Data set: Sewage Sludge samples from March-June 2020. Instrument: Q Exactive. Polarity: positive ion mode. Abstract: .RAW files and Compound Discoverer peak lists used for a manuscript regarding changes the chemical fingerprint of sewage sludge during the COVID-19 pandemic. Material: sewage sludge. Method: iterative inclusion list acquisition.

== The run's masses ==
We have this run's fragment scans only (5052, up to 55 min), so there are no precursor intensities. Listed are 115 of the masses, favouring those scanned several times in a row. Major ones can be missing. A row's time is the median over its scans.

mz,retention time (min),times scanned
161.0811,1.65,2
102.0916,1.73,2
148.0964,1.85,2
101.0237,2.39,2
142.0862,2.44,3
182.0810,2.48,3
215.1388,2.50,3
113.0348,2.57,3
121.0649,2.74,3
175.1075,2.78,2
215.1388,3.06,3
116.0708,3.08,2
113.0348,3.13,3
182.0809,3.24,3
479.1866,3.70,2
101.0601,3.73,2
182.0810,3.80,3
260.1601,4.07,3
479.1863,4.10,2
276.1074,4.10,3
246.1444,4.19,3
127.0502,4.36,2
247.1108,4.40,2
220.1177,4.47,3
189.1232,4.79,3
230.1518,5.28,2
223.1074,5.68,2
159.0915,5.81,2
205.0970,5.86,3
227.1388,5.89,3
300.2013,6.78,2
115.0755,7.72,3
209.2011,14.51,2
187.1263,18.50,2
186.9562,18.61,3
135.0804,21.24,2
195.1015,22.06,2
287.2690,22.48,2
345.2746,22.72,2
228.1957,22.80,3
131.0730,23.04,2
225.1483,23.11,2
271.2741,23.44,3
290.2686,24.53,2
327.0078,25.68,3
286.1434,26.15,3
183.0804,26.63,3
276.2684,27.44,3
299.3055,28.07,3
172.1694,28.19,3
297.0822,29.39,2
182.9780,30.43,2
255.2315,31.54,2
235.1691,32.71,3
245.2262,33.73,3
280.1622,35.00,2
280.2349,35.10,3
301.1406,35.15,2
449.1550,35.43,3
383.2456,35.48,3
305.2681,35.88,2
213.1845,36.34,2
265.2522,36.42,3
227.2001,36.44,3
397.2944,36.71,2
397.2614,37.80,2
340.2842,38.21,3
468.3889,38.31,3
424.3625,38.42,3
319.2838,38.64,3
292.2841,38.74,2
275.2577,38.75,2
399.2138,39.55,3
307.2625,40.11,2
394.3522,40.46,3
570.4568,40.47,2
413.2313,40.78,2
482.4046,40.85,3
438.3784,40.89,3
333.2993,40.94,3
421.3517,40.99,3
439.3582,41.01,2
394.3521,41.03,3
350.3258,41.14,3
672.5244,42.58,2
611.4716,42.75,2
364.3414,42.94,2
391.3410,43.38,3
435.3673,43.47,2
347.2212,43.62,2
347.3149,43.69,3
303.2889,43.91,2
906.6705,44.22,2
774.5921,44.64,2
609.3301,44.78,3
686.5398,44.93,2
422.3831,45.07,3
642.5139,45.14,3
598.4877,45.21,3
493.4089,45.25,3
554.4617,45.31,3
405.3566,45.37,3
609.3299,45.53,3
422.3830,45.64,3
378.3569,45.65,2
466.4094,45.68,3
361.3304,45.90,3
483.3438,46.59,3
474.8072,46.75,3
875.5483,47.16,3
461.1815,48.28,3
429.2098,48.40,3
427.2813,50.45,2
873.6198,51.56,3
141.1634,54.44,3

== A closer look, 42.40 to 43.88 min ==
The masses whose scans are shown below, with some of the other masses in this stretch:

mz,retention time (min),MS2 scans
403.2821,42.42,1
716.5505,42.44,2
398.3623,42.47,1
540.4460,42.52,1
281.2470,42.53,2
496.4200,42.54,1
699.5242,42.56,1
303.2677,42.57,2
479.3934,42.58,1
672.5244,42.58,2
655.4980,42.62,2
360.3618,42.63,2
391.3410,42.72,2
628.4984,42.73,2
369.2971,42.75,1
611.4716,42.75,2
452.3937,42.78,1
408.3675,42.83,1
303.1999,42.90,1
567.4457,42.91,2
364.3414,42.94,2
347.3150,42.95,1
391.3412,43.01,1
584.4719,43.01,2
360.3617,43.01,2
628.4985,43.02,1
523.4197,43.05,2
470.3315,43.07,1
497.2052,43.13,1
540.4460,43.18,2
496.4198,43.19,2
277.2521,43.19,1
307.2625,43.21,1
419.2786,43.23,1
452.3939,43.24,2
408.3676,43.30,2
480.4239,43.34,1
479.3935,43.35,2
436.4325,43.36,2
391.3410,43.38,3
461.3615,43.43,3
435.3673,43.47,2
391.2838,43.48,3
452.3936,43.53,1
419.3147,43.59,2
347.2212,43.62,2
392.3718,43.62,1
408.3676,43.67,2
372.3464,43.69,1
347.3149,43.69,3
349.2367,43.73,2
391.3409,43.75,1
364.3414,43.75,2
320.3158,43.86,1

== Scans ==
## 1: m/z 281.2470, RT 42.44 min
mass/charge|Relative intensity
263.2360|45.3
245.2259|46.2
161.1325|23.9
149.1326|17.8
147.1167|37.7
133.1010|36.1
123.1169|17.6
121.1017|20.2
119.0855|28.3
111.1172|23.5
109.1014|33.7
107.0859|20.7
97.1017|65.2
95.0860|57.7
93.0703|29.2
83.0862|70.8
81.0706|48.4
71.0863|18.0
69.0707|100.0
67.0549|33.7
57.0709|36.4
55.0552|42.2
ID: Composition C18H33O2+; not identified further.
Fragment ions: 55.0552 C4H7+; 57.0709 C4H9+; 67.0549 C5H7+; 69.0707 C5H9+; 71.0863 C5H11+; 81.0706 C6H9+; 83.0862 C6H11+; 93.0703 C7H9+; 95.0860 C7H11+; 97.1017 C7H13+; 107.0859 C8H11+; 109.1014 C8H13+; 111.1172 C8H15+; 119.0855 C9H11+; 121.1017 C9H13+; 123.1169 C9H15+; 133.1010 C10H13+; 147.1167 C11H15+; 149.1326 C11H17+

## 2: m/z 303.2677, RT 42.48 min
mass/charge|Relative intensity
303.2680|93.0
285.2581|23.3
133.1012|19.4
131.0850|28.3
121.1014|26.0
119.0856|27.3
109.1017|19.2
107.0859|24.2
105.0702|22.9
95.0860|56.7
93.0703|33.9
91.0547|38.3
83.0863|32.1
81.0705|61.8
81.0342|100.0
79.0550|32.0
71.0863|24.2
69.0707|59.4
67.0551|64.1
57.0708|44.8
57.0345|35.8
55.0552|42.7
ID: Composition C21H35O+; not identified further.
Candidates for C21H34O [M+H]+, with the chance of each: 2-[(8Z,11Z)-heptadeca-8,11-dienyl]furan, CCCCCC=CCC=CCCCCCCCc1ccco1 0.11; not listed 0.89
Fragment ions: 55.0552 C4H7+; 57.0345 C3H5O+; 57.0708 C4H9+; 67.0551 C5H7+; 69.0707 C5H9+; 71.0863 C5H11+; 79.0550 C6H7+; 81.0342 C5H5O+; 81.0705 C6H9+; 83.0863 C6H11+; 91.0547 C7H7+; 93.0703 C7H9+; 95.0860 C7H11+; 105.0702 C8H9+; 107.0859 C8H11+; 109.1017 C8H13+; 119.0856 C9H11+; 121.1014 C9H13+; 131.0850 C10H11+; 133.1012 C10H13+; 285.2581 C21H33+ (loss of H2O); 303.2680 C21H35O+ precursor

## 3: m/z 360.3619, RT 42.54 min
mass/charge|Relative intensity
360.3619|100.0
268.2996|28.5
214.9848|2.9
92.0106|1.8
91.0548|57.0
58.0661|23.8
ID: [M]+ of C25H46N: Cetalkonium, CCCCCCCCCCCCCCCC[N+](C)(C)Cc1ccccc1, or an isomer much like it. Class: Benzene and substituted derivatives.
Fragment ions: 58.0661 C3H8N+; 91.0548 C7H7+; 360.3619 C25H46N+ precursor

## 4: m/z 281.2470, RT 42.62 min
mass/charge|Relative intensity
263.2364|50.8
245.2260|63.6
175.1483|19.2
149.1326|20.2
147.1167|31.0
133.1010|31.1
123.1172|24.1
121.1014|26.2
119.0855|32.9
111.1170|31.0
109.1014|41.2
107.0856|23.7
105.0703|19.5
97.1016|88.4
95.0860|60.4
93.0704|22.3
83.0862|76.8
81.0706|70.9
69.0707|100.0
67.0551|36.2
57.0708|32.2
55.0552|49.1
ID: Composition C18H33O2+; not identified further. Class: Fatty Acyls.
Fragment ions: 55.0552 C4H7+; 57.0708 C4H9+; 67.0551 C5H7+; 69.0707 C5H9+; 81.0706 C6H9+; 83.0862 C6H11+; 93.0704 C7H9+; 95.0860 C7H11+; 97.1016 C7H13+; 105.0703 C8H9+; 107.0856 C8H11+; 109.1014 C8H13+; 111.1170 C8H15+; 119.0855 C9H11+; 121.1014 C9H13+; 123.1172 C9H15+; 133.1010 C10H13+; 147.1167 C11H15+; 149.1326 C11H17+

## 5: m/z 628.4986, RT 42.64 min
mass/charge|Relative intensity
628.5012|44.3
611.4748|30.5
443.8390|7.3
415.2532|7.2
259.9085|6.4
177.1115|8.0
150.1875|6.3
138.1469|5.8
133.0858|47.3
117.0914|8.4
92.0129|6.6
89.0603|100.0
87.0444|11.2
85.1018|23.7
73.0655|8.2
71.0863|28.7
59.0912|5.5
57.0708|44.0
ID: Ion C32H70NO10+, likely [M+NH4]+ of C32H66O10; structure open. Class: Organooxygen compounds.
Candidates for C32H66O10 [M+NH4]+, with the chance of each: CCCCCCCCCCCCCCOCCOCCOCCOCCOCCOCCOCCOCCOCCO 0.50; not listed 0.50
Fragment ions: 57.0708 C4H9+; 71.0863 C5H11+; 73.0655 C4H9O+; 85.1018 C6H13+; 87.0444 C4H7O2+; 89.0603 C4H9O2+; 117.0914 C6H13O2+; 133.0858 C6H13O3+; 611.4748 C32H67O10+ (loss of NH3); 628.5012 C32H70NO10+ precursor

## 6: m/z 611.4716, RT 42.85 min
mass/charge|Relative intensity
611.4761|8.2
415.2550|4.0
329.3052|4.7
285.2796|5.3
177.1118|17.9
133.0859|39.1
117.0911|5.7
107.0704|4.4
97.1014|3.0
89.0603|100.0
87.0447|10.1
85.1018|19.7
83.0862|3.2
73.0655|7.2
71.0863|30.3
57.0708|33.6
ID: This mass peaks at the same time as that of scan 5, and together they fit one molecule, C32H66O10, as [M+NH4]+ there and [M+H]+ here. [M+H]+ of C32H66O10; a weak lead is CCCCCCCCCCCCCCOCCOCCOCCOCCOCCOCCOCCOCCOCCO or something close to it. Class: Organooxygen compounds.
Fragment ions: 57.0708 C4H9+; 71.0863 C5H11+; 73.0655 C4H9O+; 85.1018 C6H13+; 87.0447 C4H7O2+; 89.0603 C4H9O2+; 107.0704 C4H11O3+; 117.0911 C6H13O2+; 133.0859 C6H13O3+; 177.1118 C8H17O4+; 285.2796 C18H37O2+; 329.3052 C20H41O3+; 415.2550 C18H39O10+; 611.4761 C32H67O10+ precursor

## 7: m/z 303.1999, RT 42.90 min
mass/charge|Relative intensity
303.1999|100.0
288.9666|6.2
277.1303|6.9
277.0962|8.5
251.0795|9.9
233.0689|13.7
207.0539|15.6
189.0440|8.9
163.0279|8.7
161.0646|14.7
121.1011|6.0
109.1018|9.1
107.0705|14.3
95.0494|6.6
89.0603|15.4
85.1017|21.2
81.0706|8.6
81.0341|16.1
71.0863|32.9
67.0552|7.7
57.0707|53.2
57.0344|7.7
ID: Low-mass fragments fit 109.1018 C8H13+, 107.0705 C4H11O3+, 95.0494 C6H7O+, 89.0603 C4H9O2+, 85.1017 C6H13+, 81.0706 C6H9+, 81.0341 C5H5O+. Often a marker: 89.0603 (polyethylene glycol unit); isomers are possible. Formula: undetermined. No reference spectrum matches.

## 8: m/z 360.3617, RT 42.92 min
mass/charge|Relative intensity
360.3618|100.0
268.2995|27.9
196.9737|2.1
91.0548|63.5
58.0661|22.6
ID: [M]+ of C25H46N: Cetalkonium, CCCCCCCCCCCCCCCC[N+](C)(C)Cc1ccccc1, or an isomer much like it. Class: Benzene and substituted derivatives.
Fragment ions: 58.0661 C3H8N+; 91.0548 C7H7+; 360.3618 C25H46N+ precursor

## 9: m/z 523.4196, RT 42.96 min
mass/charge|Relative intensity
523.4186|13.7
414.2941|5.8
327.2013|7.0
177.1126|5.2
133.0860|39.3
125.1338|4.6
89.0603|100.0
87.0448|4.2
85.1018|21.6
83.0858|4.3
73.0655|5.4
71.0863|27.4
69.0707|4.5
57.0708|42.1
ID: Ion C28H59O8+, likely [M+H]+ of C28H58O8; structure open. Class: Organooxygen compounds.
Candidates for C28H58O8 [M+H]+, with the chance of each: CCCCCCCCCCCCCCOCCOCCOCCOCCOCCOCCOCCO 0.48; CCCCCCCCCCCC(C)COCCOCCOCCOCCOCCOCCOCCO (in silico) 0.03; not listed 0.49
Fragment ions: 57.0708 C4H9+; 69.0707 C5H9+; 71.0863 C5H11+; 73.0655 C4H9O+; 83.0858 C6H11+; 85.1018 C6H13+; 87.0448 C4H7O2+; 125.1338 C9H17+; 523.4186 C28H59O8+ precursor

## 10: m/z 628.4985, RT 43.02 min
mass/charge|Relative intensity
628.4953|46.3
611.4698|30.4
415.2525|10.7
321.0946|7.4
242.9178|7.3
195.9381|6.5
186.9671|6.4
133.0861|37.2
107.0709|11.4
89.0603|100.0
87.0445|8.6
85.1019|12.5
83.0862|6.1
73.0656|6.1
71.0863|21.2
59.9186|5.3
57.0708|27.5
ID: Ion C32H70NO10+, likely [M+NH4]+ of C32H66O10; structure open. Class: Organooxygen compounds.
Candidates for C32H66O10 [M+NH4]+, with the chance of each: CCCCCCCCCCCCCCOCCOCCOCCOCCOCCOCCOCCOCCOCCO 0.50; not listed 0.50
Fragment ions: 57.0708 C4H9+; 71.0863 C5H11+; 73.0656 C4H9O+; 83.0862 C6H11+; 85.1019 C6H13+; 87.0445 C4H7O2+; 89.0603 C4H9O2+; 107.0709 C4H11O3+; 133.0861 C6H13O3+; 628.4953 C32H70NO10+ precursor

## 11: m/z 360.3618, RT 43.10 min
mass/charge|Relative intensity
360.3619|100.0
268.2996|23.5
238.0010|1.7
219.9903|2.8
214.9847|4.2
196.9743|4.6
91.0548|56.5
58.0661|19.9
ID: [M]+ of C25H46N: Cetalkonium, CCCCCCCCCCCCCCCC[N+](C)(C)Cc1ccccc1, or an isomer much like it. Class: Benzene and substituted derivatives.
Fragment ions: 58.0661 C3H8N+; 91.0548 C7H7+; 360.3619 C25H46N+ precursor

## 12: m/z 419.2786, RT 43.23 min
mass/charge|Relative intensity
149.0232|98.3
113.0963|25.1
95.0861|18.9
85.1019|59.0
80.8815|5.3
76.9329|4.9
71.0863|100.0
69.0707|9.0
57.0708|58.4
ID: Tentative composition C25H39O5+. This spectrum alone may not be enough to confirm it.
Candidates for C25H38O5 [M+H]+, with the chance of each: smenopyrone, CCc1oc(C(C)C(O)C(C)C2=C(C)C(=O)C(C)C(C(C)CC)O2)c(C)c(=O)c1C 0.21; not listed 0.79
Fragment ions: 57.0708 C4H9+; 69.0707 C5H9+; 71.0863 C5H11+; 85.1019 C6H13+; 95.0861 C7H11+; 113.0963 C7H13O+; 149.0232 C8H5O3+

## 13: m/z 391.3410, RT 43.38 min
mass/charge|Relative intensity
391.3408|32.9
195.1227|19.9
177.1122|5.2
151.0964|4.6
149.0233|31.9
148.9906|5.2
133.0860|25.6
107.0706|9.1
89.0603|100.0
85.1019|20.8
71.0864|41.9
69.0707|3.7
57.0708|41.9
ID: Ion C22H47O5+, likely [M+H]+ of C22H46O5; structure open. Class: Organooxygen compounds.
Candidates for C22H46O5 [M+H]+, with the chance of each: 2-[2-[2-(2-tetradecoxyethoxy)ethoxy]ethoxy]ethanol, CCCCCCCCCCCCCCOCCOCCOCCOCCO 0.46; not listed 0.54
Fragment ions: 57.0708 C4H9+; 71.0864 C5H11+; 85.1019 C6H13+; 107.0706 C4H11O3+; 151.0964 C6H15O4+; 195.1227 C8H19O5+; 391.3408 C22H47O5+ precursor

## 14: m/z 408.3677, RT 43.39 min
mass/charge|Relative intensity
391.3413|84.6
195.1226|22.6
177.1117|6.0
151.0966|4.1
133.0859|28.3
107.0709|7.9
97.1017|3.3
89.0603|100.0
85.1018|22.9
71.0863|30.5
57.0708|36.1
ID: Appears at about the same time as scan 13, and the two masses fit one molecule, C22H46O5, as [M+H]+ there and [M+NH4]+ here. [M+NH4]+ of C22H46O5; a weak lead is 2-[2-[2-(2-tetradecoxyethoxy)ethoxy]ethoxy]ethanol, CCCCCCCCCCCCCCOCCOCCOCCOCCO or something close to it. Class: Organooxygen compounds.
Fragment ions: 57.0708 C4H9+; 71.0863 C5H11+; 85.1018 C6H13+; 107.0709 C4H11O3+; 151.0966 C6H15O4+; 195.1226 C8H19O5+

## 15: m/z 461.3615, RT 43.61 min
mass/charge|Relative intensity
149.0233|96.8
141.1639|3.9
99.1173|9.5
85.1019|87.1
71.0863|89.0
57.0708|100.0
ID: [M+H]+ of C29H48O4; a weak lead is CC(C)CCCCCCCCOC(=O)c1ccccc1C(=O)OCCCCCCCC(C)C or something close to it. Class: Benzene and substituted derivatives.
Candidates for C29H48O4 [M+H]+, with the chance of each: CC(C)CCCCCCCCOC(=O)c1ccccc1C(=O)OCCCCCCCC(C)C 0.16; 1-O-decyl 2-O-undecyl benzene-1,2-dicarboxylate, CCCCCCCCCCCOC(=O)c1ccccc1C(=O)OCCCCCCCCCC 0.08; CC(C)CCCCCCCCCCOC(=O)c1ccccc1C(=O)OCCCCCC(C)C 0.05; 1-O-decyl 2-O-(9-methyldecyl) benzene-1,2-dicarboxylate, CCCCCCCCCCOC(=O)c1ccccc1C(=O)OCCCCCCCCC(C)C 0.04; 2-O-(8-methylnonyl) 1-O-undecyl benzene-1,2-dicarboxylate, CCCCCCCCCCCOC(=O)c1ccccc1C(=O)OCCCCCCCC(C)C 0.03; not listed 0.64
Fragment ions: 57.0708 C4H9+; 71.0863 C5H11+; 85.1019 C6H13+; 99.1173 C7H15+; 149.0233 C8H5O3+

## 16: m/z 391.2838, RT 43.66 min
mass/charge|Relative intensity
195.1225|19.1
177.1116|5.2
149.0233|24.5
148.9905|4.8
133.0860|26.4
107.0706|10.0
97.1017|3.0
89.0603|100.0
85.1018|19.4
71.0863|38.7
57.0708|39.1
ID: Composition C24H39O4+; not identified further.
Fragment ions: 57.0708 C4H9+; 71.0863 C5H11+; 85.1018 C6H13+; 107.0706 C4H11O3+; 149.0233 C8H5O3+

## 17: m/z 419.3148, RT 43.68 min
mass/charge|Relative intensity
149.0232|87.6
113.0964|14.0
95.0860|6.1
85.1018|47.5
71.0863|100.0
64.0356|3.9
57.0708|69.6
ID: Low-mass fragments fit 113.0964 C7H13O+, 95.0860 C7H11+, 85.1018 C6H13+. Formula: undetermined. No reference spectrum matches.

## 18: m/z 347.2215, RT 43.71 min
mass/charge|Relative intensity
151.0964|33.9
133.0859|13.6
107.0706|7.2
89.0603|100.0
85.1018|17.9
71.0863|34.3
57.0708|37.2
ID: Low-mass fragments fit 133.0859 C6H13O3+, 107.0706 C4H11O3+, 89.0603 C4H9O2+, 85.1018 C6H13+. Often a marker: 89.0603 (polyethylene glycol unit); isomers are possible. Formula: undetermined. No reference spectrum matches.

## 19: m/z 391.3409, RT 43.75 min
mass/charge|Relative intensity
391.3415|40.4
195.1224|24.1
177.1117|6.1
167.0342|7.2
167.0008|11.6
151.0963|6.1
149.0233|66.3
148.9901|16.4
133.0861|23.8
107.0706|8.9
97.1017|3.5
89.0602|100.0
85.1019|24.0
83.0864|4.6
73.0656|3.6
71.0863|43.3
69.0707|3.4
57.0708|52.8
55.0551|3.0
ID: Ion C22H47O5+, likely [M+H]+ of C22H46O5; structure open. Class: Organooxygen compounds.
Candidates for C22H46O5 [M+H]+, with the chance of each: 2-[2-[2-(2-tetradecoxyethoxy)ethoxy]ethoxy]ethanol, CCCCCCCCCCCCCCOCCOCCOCCOCCO 0.46; not listed 0.54
Fragment ions: 57.0708 C4H9+; 71.0863 C5H11+; 83.0864 C6H11+; 85.1019 C6H13+; 107.0706 C4H11O3+; 151.0963 C6H15O4+; 195.1224 C8H19O5+; 391.3415 C22H47O5+ precursor

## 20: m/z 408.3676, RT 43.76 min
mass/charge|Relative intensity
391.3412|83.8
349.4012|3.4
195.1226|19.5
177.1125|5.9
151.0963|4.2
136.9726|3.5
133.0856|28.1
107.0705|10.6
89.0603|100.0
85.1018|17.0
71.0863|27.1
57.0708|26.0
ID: Appears at about the same time as scan 19, and the two masses fit one molecule, C22H46O5, as [M+H]+ there and [M+NH4]+ here. [M+NH4]+ of C22H46O5; a weak lead is 2-[2-[2-(2-tetradecoxyethoxy)ethoxy]ethoxy]ethanol, CCCCCCCCCCCCCCOCCOCCOCCOCCO or something close to it. Class: Organooxygen compounds.
Fragment ions: 57.0708 C4H9+; 71.0863 C5H11+; 85.1018 C6H13+; 107.0705 C4H11O3+; 151.0963 C6H15O4+; 195.1226 C8H19O5+

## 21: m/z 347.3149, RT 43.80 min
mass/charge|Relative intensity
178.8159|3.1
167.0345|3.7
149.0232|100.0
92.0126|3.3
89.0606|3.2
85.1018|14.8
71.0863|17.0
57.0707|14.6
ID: Tentative composition C20H43O4+.

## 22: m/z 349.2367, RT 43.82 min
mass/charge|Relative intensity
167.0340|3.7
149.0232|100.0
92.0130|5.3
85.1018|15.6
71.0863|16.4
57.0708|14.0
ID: [M+H]+ of C21H32O4; a weak lead is 2-O-(8-methylnonyl) 1-O-propyl benzene-1,2-dicarboxylate, CCCOC(=O)c1ccccc1C(=O)OCCCCCCCC(C)C or something close to it. Class: Benzene and substituted derivatives.
Fragment ions: 57.0708 C4H9+; 71.0863 C5H11+; 85.1018 C6H13+; 149.0232 C8H5O3+

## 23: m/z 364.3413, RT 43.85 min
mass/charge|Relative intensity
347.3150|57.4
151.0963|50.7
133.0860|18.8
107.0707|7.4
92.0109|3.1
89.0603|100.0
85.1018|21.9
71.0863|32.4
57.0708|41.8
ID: [M+NH4]+ of C20H42O4; a weak lead is 2-[2-(2-tetradecoxyethoxy)ethoxy]ethanol, CCCCCCCCCCCCCCOCCOCCOCCO or something close to it. Class: Organooxygen compounds.
Fragment ions: 57.0708 C4H9+; 71.0863 C5H11+; 85.1018 C6H13+; 107.0707 C4H11O3+; 151.0963 C6H15O4+

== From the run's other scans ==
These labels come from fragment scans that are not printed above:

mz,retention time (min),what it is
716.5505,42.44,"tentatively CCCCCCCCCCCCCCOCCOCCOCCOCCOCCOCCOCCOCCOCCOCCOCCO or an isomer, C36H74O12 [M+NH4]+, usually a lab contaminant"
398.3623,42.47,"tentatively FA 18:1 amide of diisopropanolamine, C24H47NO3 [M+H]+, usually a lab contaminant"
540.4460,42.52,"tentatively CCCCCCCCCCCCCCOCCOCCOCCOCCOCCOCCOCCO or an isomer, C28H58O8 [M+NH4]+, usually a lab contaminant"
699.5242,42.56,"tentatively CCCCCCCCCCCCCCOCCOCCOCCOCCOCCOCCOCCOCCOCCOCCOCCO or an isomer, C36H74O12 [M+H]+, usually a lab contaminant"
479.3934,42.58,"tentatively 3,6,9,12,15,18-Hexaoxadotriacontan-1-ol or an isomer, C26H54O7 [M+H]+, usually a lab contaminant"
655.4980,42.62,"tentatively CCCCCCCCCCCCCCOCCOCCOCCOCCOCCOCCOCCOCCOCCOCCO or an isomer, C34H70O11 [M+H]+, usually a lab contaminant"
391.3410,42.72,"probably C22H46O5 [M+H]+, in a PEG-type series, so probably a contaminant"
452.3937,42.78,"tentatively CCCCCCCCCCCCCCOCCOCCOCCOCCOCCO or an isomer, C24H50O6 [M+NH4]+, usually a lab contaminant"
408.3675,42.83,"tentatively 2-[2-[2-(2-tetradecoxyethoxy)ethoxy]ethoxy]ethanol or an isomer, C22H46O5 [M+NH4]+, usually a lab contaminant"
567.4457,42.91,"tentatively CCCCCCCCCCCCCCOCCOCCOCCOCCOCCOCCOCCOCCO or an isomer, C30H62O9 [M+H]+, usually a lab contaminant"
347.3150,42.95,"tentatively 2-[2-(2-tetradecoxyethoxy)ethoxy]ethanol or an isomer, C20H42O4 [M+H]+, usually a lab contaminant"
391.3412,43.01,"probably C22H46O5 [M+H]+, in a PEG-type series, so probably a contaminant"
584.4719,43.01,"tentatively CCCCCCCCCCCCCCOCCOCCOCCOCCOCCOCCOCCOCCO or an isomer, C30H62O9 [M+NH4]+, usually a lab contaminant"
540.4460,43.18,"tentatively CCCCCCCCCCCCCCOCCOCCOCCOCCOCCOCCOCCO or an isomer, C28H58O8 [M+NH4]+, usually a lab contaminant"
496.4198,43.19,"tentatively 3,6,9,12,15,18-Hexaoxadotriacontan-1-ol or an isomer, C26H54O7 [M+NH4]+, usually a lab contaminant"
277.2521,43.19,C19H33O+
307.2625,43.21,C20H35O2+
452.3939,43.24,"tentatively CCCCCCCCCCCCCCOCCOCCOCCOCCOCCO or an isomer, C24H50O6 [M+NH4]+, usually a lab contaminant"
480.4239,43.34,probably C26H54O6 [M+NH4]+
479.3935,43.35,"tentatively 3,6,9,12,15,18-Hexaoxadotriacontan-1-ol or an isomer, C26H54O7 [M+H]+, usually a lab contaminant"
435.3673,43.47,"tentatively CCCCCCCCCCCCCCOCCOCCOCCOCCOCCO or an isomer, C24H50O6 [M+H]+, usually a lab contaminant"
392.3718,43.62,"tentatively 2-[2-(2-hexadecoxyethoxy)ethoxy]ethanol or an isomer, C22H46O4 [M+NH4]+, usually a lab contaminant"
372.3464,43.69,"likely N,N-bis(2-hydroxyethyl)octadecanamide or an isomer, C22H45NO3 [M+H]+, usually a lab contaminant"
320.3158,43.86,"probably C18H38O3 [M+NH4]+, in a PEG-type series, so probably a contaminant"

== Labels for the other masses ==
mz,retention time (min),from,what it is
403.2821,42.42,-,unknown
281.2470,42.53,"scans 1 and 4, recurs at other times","C18H33O2+ (perhaps background, or a peak's tail)"
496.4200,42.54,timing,"probably [M+NH4]+ of the molecule that gives 479.3934 (tentatively 3,6,9,12,15,18-Hexaoxadotriacontan-1-ol or an isomer), usually a lab contaminant"
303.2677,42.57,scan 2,C21H35O+
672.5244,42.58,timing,"probably [M+NH4]+ of the molecule that gives 655.4980 (C34H70O11), usually a lab contaminant"
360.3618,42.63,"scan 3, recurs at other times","Cetalkonium or an isomer, C25H46N [M]+, usually a lab contaminant (perhaps background, or a peak's tail)"
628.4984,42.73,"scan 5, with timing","probably [M+NH4]+ of the molecule that gives 611.4716 (tentatively CCCCCCCCCCCCCCOCCOCCOCCOCCOCCOCCOCCOCCOCCO or an isomer), usually a lab contaminant"
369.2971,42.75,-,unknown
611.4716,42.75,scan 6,"tentatively CCCCCCCCCCCCCCOCCOCCOCCOCCOCCOCCOCCOCCOCCO or an isomer, C32H66O10 [M+H]+, usually a lab contaminant"
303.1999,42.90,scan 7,unknown
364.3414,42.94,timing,"probably [M+NH4]+ of the molecule that gives 347.3150 (tentatively 2-[2-(2-tetradecoxyethoxy)ethoxy]ethanol or an isomer), usually a lab contaminant"
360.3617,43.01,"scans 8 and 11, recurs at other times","Cetalkonium or an isomer, C25H46N [M]+, usually a lab contaminant (perhaps background, or a peak's tail)"
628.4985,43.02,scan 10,"probably C32H66O10 [M+NH4]+, in a PEG-type series, so probably a contaminant"
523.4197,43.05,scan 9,"probably C28H58O8 [M+H]+, in a PEG-type series, so probably a contaminant"
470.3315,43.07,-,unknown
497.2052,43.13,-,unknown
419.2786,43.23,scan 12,tentatively C25H39O5+
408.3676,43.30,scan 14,"tentatively 2-[2-[2-(2-tetradecoxyethoxy)ethoxy]ethoxy]ethanol or an isomer, C22H46O5 [M+NH4]+, usually a lab contaminant"
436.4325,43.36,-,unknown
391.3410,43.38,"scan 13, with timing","probably [M+H]+ of the molecule that gives 408.3676 (C22H46O5), usually a lab contaminant"
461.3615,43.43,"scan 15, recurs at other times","tentatively CC(C)CCCCCCCCOC(=O)c1ccccc1C(=O)OCCCCCCCC(C)C or an isomer, C29H48O4 [M+H]+, usually a lab contaminant (perhaps background, or a peak's tail)"
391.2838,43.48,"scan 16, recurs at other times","C24H39O4+ (perhaps background, or a peak's tail)"
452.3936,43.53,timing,"probably [M+NH4]+ of the molecule that gives 435.3673 (tentatively CCCCCCCCCCCCCCOCCOCCOCCOCCOCCO or an isomer), usually a lab contaminant"
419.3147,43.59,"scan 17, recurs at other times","unknown (perhaps background, or a peak's tail)"
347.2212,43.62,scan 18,unknown
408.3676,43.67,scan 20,"tentatively 2-[2-[2-(2-tetradecoxyethoxy)ethoxy]ethoxy]ethanol or an isomer, C22H46O5 [M+NH4]+, usually a lab contaminant"
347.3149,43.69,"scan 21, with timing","probably [M+H]+ of the molecule that gives 364.3414 (tentatively 2-[2-(2-tetradecoxyethoxy)ethoxy]ethanol or an isomer), usually a lab contaminant"
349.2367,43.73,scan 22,"tentatively 2-O-(8-methylnonyl) 1-O-propyl benzene-1,2-dicarboxylate or an isomer, C21H32O4 [M+H]+, usually a lab contaminant"
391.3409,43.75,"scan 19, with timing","probably [M+H]+ of the molecule that gives 408.3676 (C22H46O5), usually a lab contaminant"
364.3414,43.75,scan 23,"tentatively 2-[2-(2-tetradecoxyethoxy)ethoxy]ethanol or an isomer, C20H42O4 [M+NH4]+, usually a lab contaminant"

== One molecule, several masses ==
- At 42.58 min, 2 masses probably come from one molecule, tentatively 3,6,9,12,15,18-Hexaoxadotriacontan-1-ol or an isomer (C26H54O7), usually a lab contaminant: 479.3934 [M+H]+ and 496.4200 [M+NH4]+.
- At 42.62 min, 2 masses probably come from one molecule, tentatively CCCCCCCCCCCCCCOCCOCCOCCOCCOCCOCCOCCOCCOCCOCCO or an isomer (C34H70O11), usually a lab contaminant: 655.4980 [M+H]+ and 672.5244 [M+NH4]+.
- At 42.75 min, 2 masses probably come from one molecule, tentatively CCCCCCCCCCCCCCOCCOCCOCCOCCOCCOCCOCCOCCOCCO or an isomer (C32H66O10), usually a lab contaminant: 611.4716 [M+H]+ and 628.4984 [M+NH4]+.
- At 42.95 min, 2 masses probably come from one molecule, tentatively 2-[2-(2-tetradecoxyethoxy)ethoxy]ethanol or an isomer (C20H42O4), usually a lab contaminant: 347.3150 [M+H]+ and 364.3414 [M+NH4]+.
- At 43.30 min, 2 masses probably come from one molecule, tentatively 2-[2-[2-(2-tetradecoxyethoxy)ethoxy]ethoxy]ethanol or an isomer (C22H46O5), usually a lab contaminant: 408.3676 [M+NH4]+ and 391.3410 [M+H]+.
- At 43.47 min, 2 masses probably come from one molecule, tentatively CCCCCCCCCCCCCCOCCOCCOCCOCCOCCO or an isomer (C24H50O6), usually a lab contaminant: 435.3673 [M+H]+ and 452.3936 [M+NH4]+.
- At 43.67 min, 2 masses probably come from one molecule, tentatively 2-[2-[2-(2-tetradecoxyethoxy)ethoxy]ethoxy]ethanol or an isomer (C22H46O5), usually a lab contaminant: 408.3676 [M+NH4]+ and 391.3409 [M+H]+.
- At 43.75 min, 2 masses probably come from one molecule, tentatively 2-[2-(2-tetradecoxyethoxy)ethoxy]ethanol or an isomer (C20H42O4), usually a lab contaminant: 364.3414 [M+NH4]+ and 347.3149 [M+H]+.